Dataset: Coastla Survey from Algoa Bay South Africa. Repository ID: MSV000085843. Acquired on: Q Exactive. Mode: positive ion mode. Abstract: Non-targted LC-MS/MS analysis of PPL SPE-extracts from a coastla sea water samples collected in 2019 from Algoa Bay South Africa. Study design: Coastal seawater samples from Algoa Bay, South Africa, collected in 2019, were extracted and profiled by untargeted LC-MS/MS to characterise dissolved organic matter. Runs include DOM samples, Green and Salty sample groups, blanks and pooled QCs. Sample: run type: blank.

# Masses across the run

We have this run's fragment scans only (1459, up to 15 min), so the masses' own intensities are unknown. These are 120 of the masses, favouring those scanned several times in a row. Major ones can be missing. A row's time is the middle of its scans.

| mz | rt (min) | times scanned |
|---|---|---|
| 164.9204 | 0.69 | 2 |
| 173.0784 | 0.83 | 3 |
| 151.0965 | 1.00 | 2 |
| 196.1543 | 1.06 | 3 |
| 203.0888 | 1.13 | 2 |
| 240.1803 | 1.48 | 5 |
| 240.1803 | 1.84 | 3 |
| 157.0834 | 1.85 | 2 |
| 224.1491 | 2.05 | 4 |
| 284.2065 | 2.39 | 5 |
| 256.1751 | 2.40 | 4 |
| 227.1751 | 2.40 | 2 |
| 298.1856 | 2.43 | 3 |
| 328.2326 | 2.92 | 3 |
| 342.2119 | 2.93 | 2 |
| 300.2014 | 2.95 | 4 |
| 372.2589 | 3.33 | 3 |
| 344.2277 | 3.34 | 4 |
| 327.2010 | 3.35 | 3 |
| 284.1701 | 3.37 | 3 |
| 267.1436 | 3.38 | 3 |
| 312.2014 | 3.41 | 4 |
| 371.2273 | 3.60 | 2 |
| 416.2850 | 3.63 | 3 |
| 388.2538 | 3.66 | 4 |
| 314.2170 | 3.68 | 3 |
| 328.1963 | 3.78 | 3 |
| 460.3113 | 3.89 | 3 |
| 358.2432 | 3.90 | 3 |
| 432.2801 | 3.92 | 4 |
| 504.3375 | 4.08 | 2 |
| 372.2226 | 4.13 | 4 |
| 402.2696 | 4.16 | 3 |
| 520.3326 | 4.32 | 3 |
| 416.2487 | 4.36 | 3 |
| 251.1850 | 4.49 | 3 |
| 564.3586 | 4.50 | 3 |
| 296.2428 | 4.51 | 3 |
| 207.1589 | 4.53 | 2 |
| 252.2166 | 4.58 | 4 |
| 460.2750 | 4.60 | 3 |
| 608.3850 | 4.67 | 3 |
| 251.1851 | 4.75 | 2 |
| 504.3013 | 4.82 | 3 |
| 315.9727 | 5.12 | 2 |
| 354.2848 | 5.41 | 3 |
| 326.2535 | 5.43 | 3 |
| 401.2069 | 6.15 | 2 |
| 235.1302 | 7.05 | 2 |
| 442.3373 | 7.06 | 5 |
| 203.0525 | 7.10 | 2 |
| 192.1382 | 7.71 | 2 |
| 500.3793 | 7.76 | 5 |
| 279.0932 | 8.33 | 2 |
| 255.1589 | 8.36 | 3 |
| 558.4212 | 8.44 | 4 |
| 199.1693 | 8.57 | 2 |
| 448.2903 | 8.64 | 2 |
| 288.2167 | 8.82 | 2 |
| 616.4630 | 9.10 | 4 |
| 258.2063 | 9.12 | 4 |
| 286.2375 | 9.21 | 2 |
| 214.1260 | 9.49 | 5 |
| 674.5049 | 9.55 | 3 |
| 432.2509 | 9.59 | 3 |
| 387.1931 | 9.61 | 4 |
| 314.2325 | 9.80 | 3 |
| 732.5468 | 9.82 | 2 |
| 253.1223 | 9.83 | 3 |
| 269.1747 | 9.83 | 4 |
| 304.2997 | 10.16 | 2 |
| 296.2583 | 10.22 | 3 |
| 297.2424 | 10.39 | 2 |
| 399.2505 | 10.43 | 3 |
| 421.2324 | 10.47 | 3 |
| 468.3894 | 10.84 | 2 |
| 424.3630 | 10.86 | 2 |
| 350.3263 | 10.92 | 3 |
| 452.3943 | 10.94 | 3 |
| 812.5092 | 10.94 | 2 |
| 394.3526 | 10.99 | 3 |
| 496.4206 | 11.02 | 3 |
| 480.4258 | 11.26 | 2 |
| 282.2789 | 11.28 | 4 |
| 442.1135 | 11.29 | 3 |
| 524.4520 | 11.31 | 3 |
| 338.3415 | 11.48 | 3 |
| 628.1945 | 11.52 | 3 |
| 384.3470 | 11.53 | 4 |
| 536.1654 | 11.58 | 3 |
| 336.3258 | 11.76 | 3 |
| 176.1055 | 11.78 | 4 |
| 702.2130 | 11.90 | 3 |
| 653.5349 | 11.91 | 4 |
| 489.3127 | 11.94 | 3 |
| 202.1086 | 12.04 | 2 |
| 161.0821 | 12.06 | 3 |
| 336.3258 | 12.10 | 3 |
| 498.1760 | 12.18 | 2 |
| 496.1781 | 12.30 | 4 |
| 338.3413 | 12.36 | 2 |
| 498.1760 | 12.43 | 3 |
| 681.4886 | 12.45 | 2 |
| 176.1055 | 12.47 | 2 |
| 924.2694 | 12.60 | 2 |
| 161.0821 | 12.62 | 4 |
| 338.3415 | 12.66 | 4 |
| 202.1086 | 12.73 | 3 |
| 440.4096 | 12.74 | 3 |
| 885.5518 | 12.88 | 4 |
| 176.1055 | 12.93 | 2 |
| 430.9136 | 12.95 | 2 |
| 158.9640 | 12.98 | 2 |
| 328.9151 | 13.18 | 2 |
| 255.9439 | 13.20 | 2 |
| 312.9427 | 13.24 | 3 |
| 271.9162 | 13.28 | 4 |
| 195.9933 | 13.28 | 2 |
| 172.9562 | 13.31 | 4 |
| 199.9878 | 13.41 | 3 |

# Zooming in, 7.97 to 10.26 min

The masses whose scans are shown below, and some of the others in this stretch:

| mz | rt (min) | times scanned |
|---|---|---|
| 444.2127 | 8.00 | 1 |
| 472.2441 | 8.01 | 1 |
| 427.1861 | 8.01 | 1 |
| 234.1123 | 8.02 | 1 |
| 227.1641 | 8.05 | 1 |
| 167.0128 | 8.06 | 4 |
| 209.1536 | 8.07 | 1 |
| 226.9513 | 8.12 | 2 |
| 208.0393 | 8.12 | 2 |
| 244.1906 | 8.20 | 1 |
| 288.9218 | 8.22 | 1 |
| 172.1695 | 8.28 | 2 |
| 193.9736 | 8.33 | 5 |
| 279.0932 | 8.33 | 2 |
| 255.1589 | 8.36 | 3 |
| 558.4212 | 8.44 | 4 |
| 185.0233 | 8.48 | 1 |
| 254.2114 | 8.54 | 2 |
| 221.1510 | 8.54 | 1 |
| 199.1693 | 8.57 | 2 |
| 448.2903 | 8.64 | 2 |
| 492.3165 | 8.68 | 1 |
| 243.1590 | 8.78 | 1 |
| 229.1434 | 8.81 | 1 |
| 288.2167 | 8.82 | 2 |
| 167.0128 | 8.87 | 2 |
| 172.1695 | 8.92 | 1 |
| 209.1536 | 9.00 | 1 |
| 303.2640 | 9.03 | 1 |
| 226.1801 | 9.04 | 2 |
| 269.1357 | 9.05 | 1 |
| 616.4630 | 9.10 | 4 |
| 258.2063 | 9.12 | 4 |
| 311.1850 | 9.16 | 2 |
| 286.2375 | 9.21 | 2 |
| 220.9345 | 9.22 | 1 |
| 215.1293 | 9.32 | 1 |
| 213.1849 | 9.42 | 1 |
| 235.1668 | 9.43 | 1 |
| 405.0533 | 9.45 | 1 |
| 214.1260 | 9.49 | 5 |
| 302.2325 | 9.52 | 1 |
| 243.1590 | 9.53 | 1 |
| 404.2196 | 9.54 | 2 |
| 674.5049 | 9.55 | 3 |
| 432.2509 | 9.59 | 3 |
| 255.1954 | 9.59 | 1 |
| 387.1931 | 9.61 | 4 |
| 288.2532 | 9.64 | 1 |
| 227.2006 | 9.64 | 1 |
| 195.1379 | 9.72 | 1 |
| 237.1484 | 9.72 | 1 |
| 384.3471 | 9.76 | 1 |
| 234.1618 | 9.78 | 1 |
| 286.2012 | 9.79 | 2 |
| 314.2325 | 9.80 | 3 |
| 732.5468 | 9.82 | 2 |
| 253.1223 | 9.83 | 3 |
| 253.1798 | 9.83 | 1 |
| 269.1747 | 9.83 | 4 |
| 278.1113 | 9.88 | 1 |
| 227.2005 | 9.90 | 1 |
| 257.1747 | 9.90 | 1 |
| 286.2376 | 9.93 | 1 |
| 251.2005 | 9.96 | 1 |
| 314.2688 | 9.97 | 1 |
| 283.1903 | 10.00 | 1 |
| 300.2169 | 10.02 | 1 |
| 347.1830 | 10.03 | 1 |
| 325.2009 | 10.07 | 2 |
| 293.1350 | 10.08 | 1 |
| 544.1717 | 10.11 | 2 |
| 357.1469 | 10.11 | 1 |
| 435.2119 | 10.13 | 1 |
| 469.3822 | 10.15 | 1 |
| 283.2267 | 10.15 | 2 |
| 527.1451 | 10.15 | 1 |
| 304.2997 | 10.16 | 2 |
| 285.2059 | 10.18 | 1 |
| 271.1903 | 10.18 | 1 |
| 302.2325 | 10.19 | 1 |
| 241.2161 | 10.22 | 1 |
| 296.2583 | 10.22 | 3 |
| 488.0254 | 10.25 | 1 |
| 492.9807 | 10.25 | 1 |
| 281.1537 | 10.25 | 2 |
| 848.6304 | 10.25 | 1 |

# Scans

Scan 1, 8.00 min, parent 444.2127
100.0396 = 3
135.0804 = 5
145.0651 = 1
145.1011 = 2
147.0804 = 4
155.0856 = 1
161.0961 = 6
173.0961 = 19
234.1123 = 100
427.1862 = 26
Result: Likely CC(C)(c1ccc(OCC2CNC(=O)O2)cc1)c1ccc(OCC2CNC(=O)O2)cc1 (C23H26N2O6, [M+NH4]+). (p = 0.73). Likely class: Benzene and substituted derivatives.
Structure candidates for C23H26N2O6 [M+NH4]+, most likely first: CC(C)(c1ccc(OCC2CNC(=O)O2)cc1)c1ccc(OCC2CNC(=O)O2)cc1 0.73; none of these 0.27
Peaks: 135.0804: C9H11O+; 147.0804: C10H11O+; 161.0961: C11H13O+; 173.0961: C12H13O+; 234.1123: C13H16NO3+ from *C(C)(C)c1ccc(OCC2CNC(=O)O2)cc1; 427.1862: C23H27N2O6+

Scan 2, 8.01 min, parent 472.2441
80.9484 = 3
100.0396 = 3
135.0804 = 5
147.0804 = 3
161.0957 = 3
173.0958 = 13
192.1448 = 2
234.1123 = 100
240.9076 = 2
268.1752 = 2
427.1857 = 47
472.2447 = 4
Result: Ion C25H34N3O6+, likely [M+H]+ of C25H33N3O6; structure open. (p = 0.82).
Peaks: 135.0804: C9H11O+; 173.0958: C12H13O+; 234.1123: C13H16NO3+; 472.2447: C25H34N3O6+ precursor

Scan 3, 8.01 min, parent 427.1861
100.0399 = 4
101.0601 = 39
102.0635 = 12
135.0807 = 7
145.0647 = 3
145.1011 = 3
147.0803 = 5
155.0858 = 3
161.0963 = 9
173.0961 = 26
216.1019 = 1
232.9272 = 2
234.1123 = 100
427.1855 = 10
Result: Comes out with scan 1, and the two masses fit one molecule, C23H26N2O6, as [M+NH4]+ there and [M+H]+ here. [M+H]+ of C23H26N2O6; best candidate, uncertain: CC(C)(c1ccc(OCC2CNC(=O)O2)cc1)c1ccc(OCC2CNC(=O)O2)cc1. (p = 0.54).
Structure candidates for C23H26N2O6 [M+H]+, most likely first: CC(C)(c1ccc(OCC2CNC(=O)O2)cc1)c1ccc(OCC2CNC(=O)O2)cc1 0.54; none of these 0.46
Peaks: 100.0399: C4H6NO2+; 101.0601: C5H9O2+; 135.0807: C9H11O+; 147.0803: C10H11O+; 161.0963: C11H13O+; 173.0961: C12H13O+; 234.1123: C13H16NO3+; 427.1855: C23H27N2O6+ precursor

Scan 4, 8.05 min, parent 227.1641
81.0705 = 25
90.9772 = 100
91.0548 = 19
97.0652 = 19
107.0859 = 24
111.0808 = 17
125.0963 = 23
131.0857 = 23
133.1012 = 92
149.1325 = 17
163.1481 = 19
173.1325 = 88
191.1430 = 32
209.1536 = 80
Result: Ion C13H23O3+, likely [M+H]+ of C13H22O3; structure open. (p = 0.88).
Structure candidates for C13H22O3 [M+H]+, most likely first: tridecane-2,7,12-trione, CC(=O)CCCCC(=O)CCCCC(C)=O 0.21; none of these 0.79
Peaks: 81.0705: C6H9+; 91.0548: C7H7+; 97.0652: C6H9O+; 107.0859: C8H11+; 111.0808: C7H11O+; 125.0963: C8H13O+; 131.0857: C10H11+; 133.1012: C10H13+; 149.1325: C11H17+; 163.1481: C12H19+; 173.1325: C13H17+; 191.1430: C13H19O+; 209.1536: C13H21O2+

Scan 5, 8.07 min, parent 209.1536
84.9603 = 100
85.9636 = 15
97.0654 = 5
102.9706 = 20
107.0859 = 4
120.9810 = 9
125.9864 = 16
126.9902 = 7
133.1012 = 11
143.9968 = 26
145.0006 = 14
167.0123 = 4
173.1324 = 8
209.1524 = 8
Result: The ion is C13H21O2+. This scan alone may not settle the call. Some main peaks are unassigned, so the spectrum may be mixed.

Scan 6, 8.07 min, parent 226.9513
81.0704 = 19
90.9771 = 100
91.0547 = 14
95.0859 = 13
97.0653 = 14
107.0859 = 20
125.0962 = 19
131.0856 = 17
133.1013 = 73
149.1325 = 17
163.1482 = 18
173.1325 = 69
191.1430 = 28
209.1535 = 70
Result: No confident formula. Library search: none.

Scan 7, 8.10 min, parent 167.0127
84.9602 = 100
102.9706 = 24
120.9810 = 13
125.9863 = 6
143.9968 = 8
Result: Reads as inorganic or metal-containing ion. (p = 0.80)

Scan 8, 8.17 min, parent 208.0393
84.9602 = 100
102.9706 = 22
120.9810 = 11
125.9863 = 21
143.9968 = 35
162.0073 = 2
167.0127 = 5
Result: Reads as calcium adduct ion (CaC7H10N3O2+). (p = 0.80)

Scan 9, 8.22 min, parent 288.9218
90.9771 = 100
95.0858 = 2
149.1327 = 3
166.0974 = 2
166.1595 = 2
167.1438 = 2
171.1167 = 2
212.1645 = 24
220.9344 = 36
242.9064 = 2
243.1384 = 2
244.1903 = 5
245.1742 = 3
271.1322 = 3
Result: Reads as inorganic or metal-containing ion. This scan alone may not settle the call. (p = 0.78)

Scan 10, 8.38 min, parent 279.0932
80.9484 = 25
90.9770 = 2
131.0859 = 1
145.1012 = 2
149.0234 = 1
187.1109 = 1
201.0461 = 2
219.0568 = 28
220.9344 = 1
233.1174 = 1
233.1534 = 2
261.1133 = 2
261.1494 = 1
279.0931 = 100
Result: The ion is C18H16OP+.

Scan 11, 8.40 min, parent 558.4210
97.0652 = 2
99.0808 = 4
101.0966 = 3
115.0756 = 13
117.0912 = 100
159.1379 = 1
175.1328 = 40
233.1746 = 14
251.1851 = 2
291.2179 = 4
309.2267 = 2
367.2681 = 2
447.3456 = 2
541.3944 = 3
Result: [M+NH4]+ of C27H56O10; best candidate, uncertain: PPG (9), CC(O)COC(C)COC(C)COC(C)COC(C)COC(C)COC(C)COC(C)COC(C)CO. (p = 0.67). Likely class: Organooxygen compounds.
Structure candidates for C27H56O10 [M+NH4]+, most likely first: PPG (9), CC(O)COC(C)COC(C)COC(C)COC(C)COC(C)COC(C)COC(C)COC(C)CO 0.67; none of these 0.33
Peaks: 99.0808: C6H11O+; 115.0756: C6H11O2+; 117.0912: C6H13O2+; 175.1328: C9H19O3+; 233.1746: C12H25O4+

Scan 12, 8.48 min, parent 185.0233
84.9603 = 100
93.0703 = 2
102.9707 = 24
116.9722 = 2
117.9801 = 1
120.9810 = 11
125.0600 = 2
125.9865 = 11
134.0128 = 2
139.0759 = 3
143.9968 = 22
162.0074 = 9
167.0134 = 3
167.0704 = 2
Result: Reads as calcium adduct ion (CaC5H9N2O3+). (p = 0.93)

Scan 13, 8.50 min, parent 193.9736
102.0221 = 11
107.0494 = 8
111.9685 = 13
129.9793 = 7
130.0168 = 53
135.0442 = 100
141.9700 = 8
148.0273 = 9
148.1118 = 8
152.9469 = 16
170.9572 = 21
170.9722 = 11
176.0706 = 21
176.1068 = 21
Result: No confident formula. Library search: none.

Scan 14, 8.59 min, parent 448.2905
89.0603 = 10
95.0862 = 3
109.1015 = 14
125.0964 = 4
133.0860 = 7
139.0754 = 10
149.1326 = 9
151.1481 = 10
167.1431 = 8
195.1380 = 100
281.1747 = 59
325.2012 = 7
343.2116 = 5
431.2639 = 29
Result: Ion formula probably C22H42NO8+. (p = 0.51).
Peaks: 89.0603: C4H9O2+; 109.1015: C8H13+; 133.0860: C6H13O3+; 139.0754: C8H11O2+; 149.1326: C11H17+; 151.1481: C11H19+; 167.1431: C11H19O+; 195.1380: C12H19O2+; 343.2116: C18H31O6+; 431.2639: C22H39O8+

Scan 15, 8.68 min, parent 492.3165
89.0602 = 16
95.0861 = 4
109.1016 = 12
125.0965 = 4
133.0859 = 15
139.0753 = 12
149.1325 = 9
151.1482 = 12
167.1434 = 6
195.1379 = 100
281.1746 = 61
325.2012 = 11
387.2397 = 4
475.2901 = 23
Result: Small ions: 167.1434 C11H19O+, 151.1482 C11H19+, 149.1325 C11H17+, 133.0859 C6H13O3+, 109.1016 C8H13+, 89.0602 C4H9O2+. No confident formula. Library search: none.

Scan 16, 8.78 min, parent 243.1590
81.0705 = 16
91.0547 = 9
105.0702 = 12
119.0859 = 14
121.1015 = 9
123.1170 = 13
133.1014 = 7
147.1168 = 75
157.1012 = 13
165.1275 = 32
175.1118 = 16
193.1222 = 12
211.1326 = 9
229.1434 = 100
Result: A weak lead: FA 12:2;O2 methyl ester, C13H22O4, [M+H]+. (p = 0.55).
Peaks: 81.0705: C6H9+; 91.0547: C7H7+; 105.0702: C8H9+; 119.0859: C9H11+; 121.1015: C9H13+; 123.1170: C9H15+; 133.1014: C10H13+; 147.1168: C11H15+; 157.1012: C12H13+; 165.1275: C11H17O+; 175.1118: C12H15O+; 193.1222: C12H17O2+; 211.1326: C12H19O3+; 229.1434: C12H21O4+

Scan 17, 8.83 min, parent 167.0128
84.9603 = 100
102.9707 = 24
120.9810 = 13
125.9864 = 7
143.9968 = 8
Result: Reads as inorganic or metal-containing ion. (p = 0.80)

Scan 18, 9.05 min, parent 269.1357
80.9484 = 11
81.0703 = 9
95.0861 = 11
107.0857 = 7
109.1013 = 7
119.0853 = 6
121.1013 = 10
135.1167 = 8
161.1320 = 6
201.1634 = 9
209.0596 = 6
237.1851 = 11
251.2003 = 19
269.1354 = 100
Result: Ion formula probably C12H22NaO5+. This spectrum alone may not be enough to confirm it. (p = 0.58).
Peaks: 81.0703: C6H9+; 95.0861: C7H11+; 107.0857: C8H11+; 109.1013: C8H13+; 119.0853: C9H11+; 121.1013: C9H13+; 135.1167: C10H15+; 269.1354: C12H22NaO5+ precursor

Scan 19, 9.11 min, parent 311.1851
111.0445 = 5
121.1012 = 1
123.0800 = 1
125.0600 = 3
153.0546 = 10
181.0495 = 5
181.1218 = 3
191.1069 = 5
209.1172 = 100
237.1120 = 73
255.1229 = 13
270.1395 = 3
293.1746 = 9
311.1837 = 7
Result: Ion C17H27O5+, likely [M+H]+ of C17H26O5; structure open. (p = 0.83).
Peaks: 111.0445: C6H7O2+; 153.0546: C8H9O3+; 181.0495: C9H9O4+; 191.1069: C12H15O2+; 209.1172: C12H17O3+; 237.1120: C13H17O4+; 255.1229: C13H19O5+; 293.1746: C17H25O4+; 311.1837: C17H27O5+ precursor

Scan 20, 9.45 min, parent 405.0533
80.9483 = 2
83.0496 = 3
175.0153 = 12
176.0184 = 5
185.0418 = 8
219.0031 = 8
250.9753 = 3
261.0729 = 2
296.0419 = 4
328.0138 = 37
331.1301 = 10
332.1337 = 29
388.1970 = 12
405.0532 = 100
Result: Ion C24H18ClS2+, likely [M]+ of C24H18ClS2; structure open.

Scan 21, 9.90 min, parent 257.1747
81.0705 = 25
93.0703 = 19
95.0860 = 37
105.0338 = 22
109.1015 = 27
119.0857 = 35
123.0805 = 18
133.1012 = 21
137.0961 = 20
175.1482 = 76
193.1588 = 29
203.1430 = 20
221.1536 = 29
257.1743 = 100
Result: Ion C14H25O4+, likely [M+H]+ of C14H24O4; structure open. (p = 0.96). Likely class: Fatty Acyls.
Peaks: 81.0705: C6H9+; 93.0703: C7H9+; 95.0860: C7H11+; 105.0338: C7H5O+; 109.1015: C8H13+; 119.0857: C9H11+; 123.0805: C8H11O+; 133.1012: C10H13+; 137.0961: C9H13O+; 175.1482: C13H19+; 193.1588: C13H21O+; 203.1430: C14H19O+; 221.1536: C14H21O2+; 257.1743: C14H25O4+ precursor

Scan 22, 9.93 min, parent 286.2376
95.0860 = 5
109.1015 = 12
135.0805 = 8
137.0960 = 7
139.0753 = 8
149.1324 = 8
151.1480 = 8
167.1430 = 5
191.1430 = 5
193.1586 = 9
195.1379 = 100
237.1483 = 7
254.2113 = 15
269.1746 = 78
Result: Ion formula probably C16H32NO3+. This spectrum alone may not be enough to confirm it. Some main peaks are unassigned, so the spectrum may be mixed.

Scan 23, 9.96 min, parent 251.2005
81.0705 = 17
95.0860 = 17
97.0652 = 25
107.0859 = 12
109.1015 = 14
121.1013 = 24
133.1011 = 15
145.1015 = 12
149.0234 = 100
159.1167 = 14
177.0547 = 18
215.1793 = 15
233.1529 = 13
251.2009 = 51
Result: The ion is C16H27O2+. (p = 0.99).
Peaks: 81.0705: C6H9+; 95.0860: C7H11+; 97.0652: C6H9O+; 107.0859: C8H11+; 109.1015: C8H13+; 121.1013: C9H13+; 133.1011: C10H13+; 215.1793: C16H23+; 251.2009: C16H27O2+ precursor

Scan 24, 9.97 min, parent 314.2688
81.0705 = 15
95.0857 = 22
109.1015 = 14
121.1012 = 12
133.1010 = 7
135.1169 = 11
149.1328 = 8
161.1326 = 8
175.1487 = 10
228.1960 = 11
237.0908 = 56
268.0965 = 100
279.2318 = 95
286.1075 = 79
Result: Ion formula probably C18H36NO3+.

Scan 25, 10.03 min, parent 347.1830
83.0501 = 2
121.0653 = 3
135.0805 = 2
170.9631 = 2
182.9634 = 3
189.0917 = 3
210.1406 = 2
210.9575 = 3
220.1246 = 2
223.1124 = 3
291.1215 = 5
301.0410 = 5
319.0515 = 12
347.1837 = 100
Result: Ion formula probably C18H28NaO5+. This scan alone may not settle the call. (p = 0.73).
Peaks: 83.0501: C5H7O+; 121.0653: C8H9O+; 135.0805: C9H11O+; 189.0917: C12H13O2+; 210.1406: C16H18+•; 220.1246: C17H16+•; 223.1124: C16H15O+; 291.1215: C14H20NaO5+; 347.1837: C18H28NaO5+ precursor

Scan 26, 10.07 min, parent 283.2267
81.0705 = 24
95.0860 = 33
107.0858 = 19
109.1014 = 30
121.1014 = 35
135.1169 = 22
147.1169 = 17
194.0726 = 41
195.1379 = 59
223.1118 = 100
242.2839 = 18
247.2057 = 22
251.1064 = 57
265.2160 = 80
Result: Ion formula probably C17H31O3+. (p = 0.76).
Peaks: 81.0705: C6H9+; 95.0860: C7H11+; 107.0858: C8H11+; 109.1014: C8H13+; 121.1014: C9H13+; 135.1169: C10H15+; 147.1169: C11H15+; 195.1379: C12H19O2+; 247.2057: C17H27O+; 265.2160: C17H29O2+

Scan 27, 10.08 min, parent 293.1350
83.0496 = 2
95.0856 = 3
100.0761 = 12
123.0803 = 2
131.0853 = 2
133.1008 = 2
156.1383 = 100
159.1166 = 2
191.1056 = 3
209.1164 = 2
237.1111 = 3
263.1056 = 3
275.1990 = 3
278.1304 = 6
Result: Small ions: 100.0761 C5H10NO+. Candidate ion formulas, none certain: C11H21N2O7+ 0.30; C12H25N2O2S2+ 0.24. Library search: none.

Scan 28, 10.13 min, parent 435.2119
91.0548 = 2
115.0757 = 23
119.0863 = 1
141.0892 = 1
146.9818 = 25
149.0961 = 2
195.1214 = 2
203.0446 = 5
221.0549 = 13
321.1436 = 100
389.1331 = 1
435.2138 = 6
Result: Ion C18H37NaO8P+, likely [M+Na]+ of C18H37O8P; structure open. (p = 0.98). Likely class: Organic phosphoric acids and derivatives.
Structure candidates for C18H37O8P [M+Na]+, most likely first: bis(2-butoxyethyl) 2-(4-oxobutoxy)ethyl phosphate, CCCCOCCOP(=O)(OCCOCCCC)OCCOCCCC=O 0.11; CCCCOCCOP(=O)(OCCOCCCC)OCCOC(=O)CCC (in silico) 0.08; CCCCOCCOP(=O)(OCCOCCCC)OCCOC(=O)C(C)C (in silico) 0.03; none of these 0.78
Peaks: 115.0757: C6H11O2+; 146.9818: C2H5NaO4P+; 203.0446: C6H13NaO4P+; 221.0549: C6H15NaO5P+; 321.1436: C12H27NaO6P+; 435.2138: C18H37NaO8P+ precursor

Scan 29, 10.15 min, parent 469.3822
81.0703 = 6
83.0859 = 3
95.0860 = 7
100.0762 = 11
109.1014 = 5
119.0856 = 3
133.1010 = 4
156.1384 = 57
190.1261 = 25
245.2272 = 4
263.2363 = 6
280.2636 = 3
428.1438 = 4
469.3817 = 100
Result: Small ions: 156.1384 C9H18NO+, 109.1014 C8H13+, 100.0762 C5H10NO+, 95.0860 C7H11+, 81.0703 C6H9+. Candidate ion formulas, none certain: C27H53N2O2S+ 0.32. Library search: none.

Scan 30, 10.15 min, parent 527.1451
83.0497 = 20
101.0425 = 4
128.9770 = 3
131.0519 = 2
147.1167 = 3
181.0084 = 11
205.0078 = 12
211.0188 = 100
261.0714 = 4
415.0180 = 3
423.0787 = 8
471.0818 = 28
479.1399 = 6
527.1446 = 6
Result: Small ions: 83.0497 C5H7O+. Candidate ion formulas, none certain: C24H28N2NaO8S+ 0.18. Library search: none.

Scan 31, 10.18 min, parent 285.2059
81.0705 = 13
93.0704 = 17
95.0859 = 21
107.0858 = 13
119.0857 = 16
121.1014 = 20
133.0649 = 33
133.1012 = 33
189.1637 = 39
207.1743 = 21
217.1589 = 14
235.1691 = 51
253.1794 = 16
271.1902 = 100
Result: Ion C16H29O4+, likely [M+H]+ of C16H28O4; structure open. (p = 0.90).
Peaks: 81.0705: C6H9+; 93.0704: C7H9+; 95.0859: C7H11+; 107.0858: C8H11+; 119.0857: C9H11+; 121.1014: C9H13+; 133.0649: C9H9O+; 133.1012: C10H13+; 189.1637: C14H21+; 207.1743: C14H23O+; 217.1589: C15H21O+; 235.1691: C15H23O2+; 271.1902: C15H27O4+

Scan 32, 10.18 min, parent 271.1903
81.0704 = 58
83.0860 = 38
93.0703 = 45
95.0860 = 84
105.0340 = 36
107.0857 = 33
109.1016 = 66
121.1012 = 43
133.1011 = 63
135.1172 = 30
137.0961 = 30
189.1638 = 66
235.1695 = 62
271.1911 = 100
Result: The ion is C15H27O4+. (p = 1.00). Likely class: Fatty Acyls.
Peaks: 81.0704: C6H9+; 83.0860: C6H11+; 93.0703: C7H9+; 95.0860: C7H11+; 105.0340: C7H5O+; 107.0857: C8H11+; 109.1016: C8H13+; 121.1012: C9H13+; 133.1011: C10H13+; 135.1172: C10H15+; 137.0961: C9H13O+; 189.1638: C14H21+; 235.1695: C15H23O2+; 271.1911: C15H27O4+ precursor

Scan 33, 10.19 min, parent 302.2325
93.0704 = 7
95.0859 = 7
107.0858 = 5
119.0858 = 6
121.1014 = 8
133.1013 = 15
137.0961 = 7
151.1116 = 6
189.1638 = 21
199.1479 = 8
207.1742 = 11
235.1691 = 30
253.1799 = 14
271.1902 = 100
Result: Elutes with scan 31, and the two masses fit one molecule, C16H28O4, as [M+H]+ there and [M+NH4]+ here. That would make the ion C16H32NO4+.
Peaks: 93.0704: C7H9+; 95.0859: C7H11+; 107.0858: C8H11+; 119.0858: C9H11+; 121.1014: C9H13+; 133.1013: C10H13+; 137.0961: C9H13O+; 151.1116: C10H15O+; 189.1638: C14H21+; 199.1479: C15H19+; 207.1742: C14H23O+; 235.1691: C15H23O2+; 253.1799: C15H25O3+; 271.1902: C15H27O4+

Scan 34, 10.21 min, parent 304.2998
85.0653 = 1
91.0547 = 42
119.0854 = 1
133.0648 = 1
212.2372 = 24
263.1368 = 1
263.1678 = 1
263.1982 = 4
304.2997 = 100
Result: Benzododecinium, CCCCCCCCCCCC[N+](C)(C)Cc1ccccc1 or a close isomer (C21H38N, [M]+). (p = 0.97). Likely class: Benzene and substituted derivatives.
Peaks: 91.0547: C7H7+; 212.2372: C14H30N+; 304.2997: C21H38N+ precursor

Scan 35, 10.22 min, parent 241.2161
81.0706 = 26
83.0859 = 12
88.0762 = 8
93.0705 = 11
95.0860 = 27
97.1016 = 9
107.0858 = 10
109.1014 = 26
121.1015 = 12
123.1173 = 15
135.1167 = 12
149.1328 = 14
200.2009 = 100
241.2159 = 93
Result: The ion is C15H29O2+. (p = 1.00).
Peaks: 81.0706: C6H9+; 83.0859: C6H11+; 93.0705: C7H9+; 95.0860: C7H11+; 97.1016: C7H13+; 107.0858: C8H11+; 109.1014: C8H13+; 121.1015: C9H13+; 123.1173: C9H15+; 241.2159: C15H29O2+ precursor

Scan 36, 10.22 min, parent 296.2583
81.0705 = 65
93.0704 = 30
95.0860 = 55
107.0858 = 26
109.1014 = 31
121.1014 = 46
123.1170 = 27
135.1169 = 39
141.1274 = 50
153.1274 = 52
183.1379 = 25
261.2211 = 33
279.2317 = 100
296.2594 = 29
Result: The ion is C18H34NO2+. (p = 1.00).
Peaks: 81.0705: C6H9+; 93.0704: C7H9+; 95.0860: C7H11+; 107.0858: C8H11+; 109.1014: C8H13+; 121.1014: C9H13+; 123.1170: C9H15+; 135.1169: C10H15+; 141.1274: C9H17O+; 153.1274: C10H17O+; 183.1379: C11H19O2+; 261.2211: C18H29O+; 279.2317: C18H31O2+; 296.2594: C18H34NO2+ precursor

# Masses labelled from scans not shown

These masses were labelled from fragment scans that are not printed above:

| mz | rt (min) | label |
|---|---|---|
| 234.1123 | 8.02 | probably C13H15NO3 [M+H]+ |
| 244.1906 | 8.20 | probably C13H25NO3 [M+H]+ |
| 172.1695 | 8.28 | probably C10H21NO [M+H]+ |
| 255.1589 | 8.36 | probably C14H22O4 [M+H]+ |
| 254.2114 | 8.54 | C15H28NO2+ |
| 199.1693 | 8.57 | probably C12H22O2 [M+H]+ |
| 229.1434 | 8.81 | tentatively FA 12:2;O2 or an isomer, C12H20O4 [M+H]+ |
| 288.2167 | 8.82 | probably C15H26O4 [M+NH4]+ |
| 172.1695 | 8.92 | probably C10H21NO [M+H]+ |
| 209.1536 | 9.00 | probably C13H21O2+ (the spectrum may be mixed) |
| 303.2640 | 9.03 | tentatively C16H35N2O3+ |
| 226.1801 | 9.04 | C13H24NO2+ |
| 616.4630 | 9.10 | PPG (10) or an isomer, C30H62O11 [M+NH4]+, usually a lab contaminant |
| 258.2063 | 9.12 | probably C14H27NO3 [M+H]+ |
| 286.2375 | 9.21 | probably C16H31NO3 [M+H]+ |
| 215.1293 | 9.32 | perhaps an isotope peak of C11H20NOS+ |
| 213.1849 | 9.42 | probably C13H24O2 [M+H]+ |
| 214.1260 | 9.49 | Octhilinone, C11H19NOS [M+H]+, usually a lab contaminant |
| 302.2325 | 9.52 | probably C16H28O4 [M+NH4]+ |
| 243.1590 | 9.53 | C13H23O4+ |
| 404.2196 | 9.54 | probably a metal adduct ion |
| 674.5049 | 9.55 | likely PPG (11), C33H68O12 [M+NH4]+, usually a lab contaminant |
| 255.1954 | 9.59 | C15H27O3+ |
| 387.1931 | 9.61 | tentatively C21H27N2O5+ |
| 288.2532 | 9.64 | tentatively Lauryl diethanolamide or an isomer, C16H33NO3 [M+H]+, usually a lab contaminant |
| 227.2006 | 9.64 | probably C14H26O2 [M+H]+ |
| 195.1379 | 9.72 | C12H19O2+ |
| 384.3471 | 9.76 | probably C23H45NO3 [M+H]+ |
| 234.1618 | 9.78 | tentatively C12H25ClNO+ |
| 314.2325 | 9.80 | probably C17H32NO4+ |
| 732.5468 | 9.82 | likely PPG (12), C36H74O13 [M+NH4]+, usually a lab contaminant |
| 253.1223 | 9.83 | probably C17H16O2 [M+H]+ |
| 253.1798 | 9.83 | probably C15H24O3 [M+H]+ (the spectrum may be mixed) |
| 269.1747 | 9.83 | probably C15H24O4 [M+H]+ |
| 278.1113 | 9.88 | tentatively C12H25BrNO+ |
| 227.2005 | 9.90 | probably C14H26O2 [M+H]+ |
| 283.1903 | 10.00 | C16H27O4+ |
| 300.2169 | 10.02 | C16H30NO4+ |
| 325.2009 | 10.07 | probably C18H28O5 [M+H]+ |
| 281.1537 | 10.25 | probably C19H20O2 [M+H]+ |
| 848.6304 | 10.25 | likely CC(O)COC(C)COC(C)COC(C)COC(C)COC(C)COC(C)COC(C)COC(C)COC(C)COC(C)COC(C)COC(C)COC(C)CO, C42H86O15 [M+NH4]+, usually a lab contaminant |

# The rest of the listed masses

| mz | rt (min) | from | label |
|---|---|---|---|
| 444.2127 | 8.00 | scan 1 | likely CC(C)(c1ccc(OCC2CNC(=O)O2)cc1)c1ccc(OCC2CNC(=O)O2)cc1, C23H26N2O6 [M+NH4]+, usually a lab contaminant |
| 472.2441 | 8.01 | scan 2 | probably C25H33N3O6 [M+H]+ |
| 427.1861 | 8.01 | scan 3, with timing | probably [M+H]+ of the molecule that gives 444.2127 (C23H26N2O6), usually a lab contaminant |
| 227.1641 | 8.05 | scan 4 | probably C13H22O3 [M+H]+ |
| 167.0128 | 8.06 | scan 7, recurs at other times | probably an inorganic or metal-containing ion (perhaps background, or a peak's tail) |
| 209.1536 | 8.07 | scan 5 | probably C13H21O2+ (the spectrum may be mixed) |
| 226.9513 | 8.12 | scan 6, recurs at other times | not assigned (perhaps background, or a peak's tail) |
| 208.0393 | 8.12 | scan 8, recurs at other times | probably a calcium adduct ion (perhaps background, or a peak's tail) |
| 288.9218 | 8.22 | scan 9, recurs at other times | probably an inorganic or metal-containing ion (perhaps background, or a peak's tail) |
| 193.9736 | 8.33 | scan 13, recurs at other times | not assigned (perhaps background, or a peak's tail) |
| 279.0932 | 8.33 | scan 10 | probably C18H16OP+ |
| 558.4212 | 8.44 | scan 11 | tentatively PPG (9), C27H56O10 [M+NH4]+, usually a lab contaminant |
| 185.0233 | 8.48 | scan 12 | probably a calcium adduct ion |
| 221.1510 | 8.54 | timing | probably [M+Na]+ of the molecule that gives 199.1693 (C12H22O2) |
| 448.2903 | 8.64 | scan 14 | tentatively C22H42NO8+ |
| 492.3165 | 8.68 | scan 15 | not assigned |
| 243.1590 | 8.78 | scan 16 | tentatively FA 12:2;O2 methyl ester, C13H22O4 [M+H]+ |
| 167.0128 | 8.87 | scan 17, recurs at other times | probably an inorganic or metal-containing ion (perhaps background, or a peak's tail) |
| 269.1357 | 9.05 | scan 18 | tentatively C12H22NaO5+ |
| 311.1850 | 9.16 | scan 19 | probably C17H26O5 [M+H]+ |
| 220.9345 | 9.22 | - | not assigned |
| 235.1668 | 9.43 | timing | probably [M+Na]+ of the molecule that gives 213.1849 (C13H24O2) |
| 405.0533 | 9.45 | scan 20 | probably C24H18ClS2 [M]+ |
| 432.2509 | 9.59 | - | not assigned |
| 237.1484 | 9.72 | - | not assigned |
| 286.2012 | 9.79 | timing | probably [M+NH4]+ of the molecule that gives 269.1747 (C15H24O4) |
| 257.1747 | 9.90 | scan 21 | probably C14H24O4 [M+H]+ |
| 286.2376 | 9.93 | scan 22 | tentatively C16H32NO3+ (the spectrum may be mixed) |
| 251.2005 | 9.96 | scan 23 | C16H27O2+ |
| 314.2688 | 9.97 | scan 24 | tentatively C18H36NO3+ |
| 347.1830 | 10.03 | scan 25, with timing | probably [M+Na]+ of the molecule that gives 325.2009 (C18H28O5) |
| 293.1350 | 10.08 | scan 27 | not assigned |
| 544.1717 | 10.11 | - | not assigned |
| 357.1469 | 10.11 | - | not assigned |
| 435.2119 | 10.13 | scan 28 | probably C18H37O8P [M+Na]+ |
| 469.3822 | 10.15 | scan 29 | not assigned |
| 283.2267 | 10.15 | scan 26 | tentatively C17H31O3+ |
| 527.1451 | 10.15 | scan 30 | not assigned |
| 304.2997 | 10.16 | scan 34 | Benzododecinium or an isomer, C21H38N [M]+, usually a lab contaminant |
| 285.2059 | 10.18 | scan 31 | probably C16H28O4 [M+H]+ |
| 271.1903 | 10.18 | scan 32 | C15H27O4+ |
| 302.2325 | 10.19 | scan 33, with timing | probably [M+NH4]+ of the molecule that gives 285.2059 (C16H28O4) |
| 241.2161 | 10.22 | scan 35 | C15H29O2+ |
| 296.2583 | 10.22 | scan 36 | C18H34NO2+ |
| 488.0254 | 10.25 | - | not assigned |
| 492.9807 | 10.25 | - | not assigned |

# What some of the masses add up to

- At 8.00 min, 2 masses probably come from one molecule, likely CC(C)(c1ccc(OCC2CNC(=O)O2)cc1)c1ccc(OCC2CNC(=O)O2)cc1 (C23H26N2O6), usually a lab contaminant: 444.2127 [M+NH4]+ and 427.1861 [M+H]+.
- At 8.57 min, 2 masses probably come from one molecule, C12H22O2: 199.1693 [M+H]+ and 221.1510 [M+Na]+.
- At 9.42 min, 2 masses probably come from one molecule, C13H24O2: 213.1849 [M+H]+ and 235.1668 [M+Na]+.
- At 9.83 min, 2 masses probably come from one molecule, C15H24O4: 269.1747 [M+H]+ and 286.2012 [M+NH4]+.
- At 10.07 min, 2 masses probably come from one molecule, C18H28O5: 325.2009 [M+H]+ and 347.1830 [M+Na]+.
- At 10.18 min, 2 masses probably come from one molecule, C16H28O4: 285.2059 [M+H]+ and 302.2325 [M+NH4]+.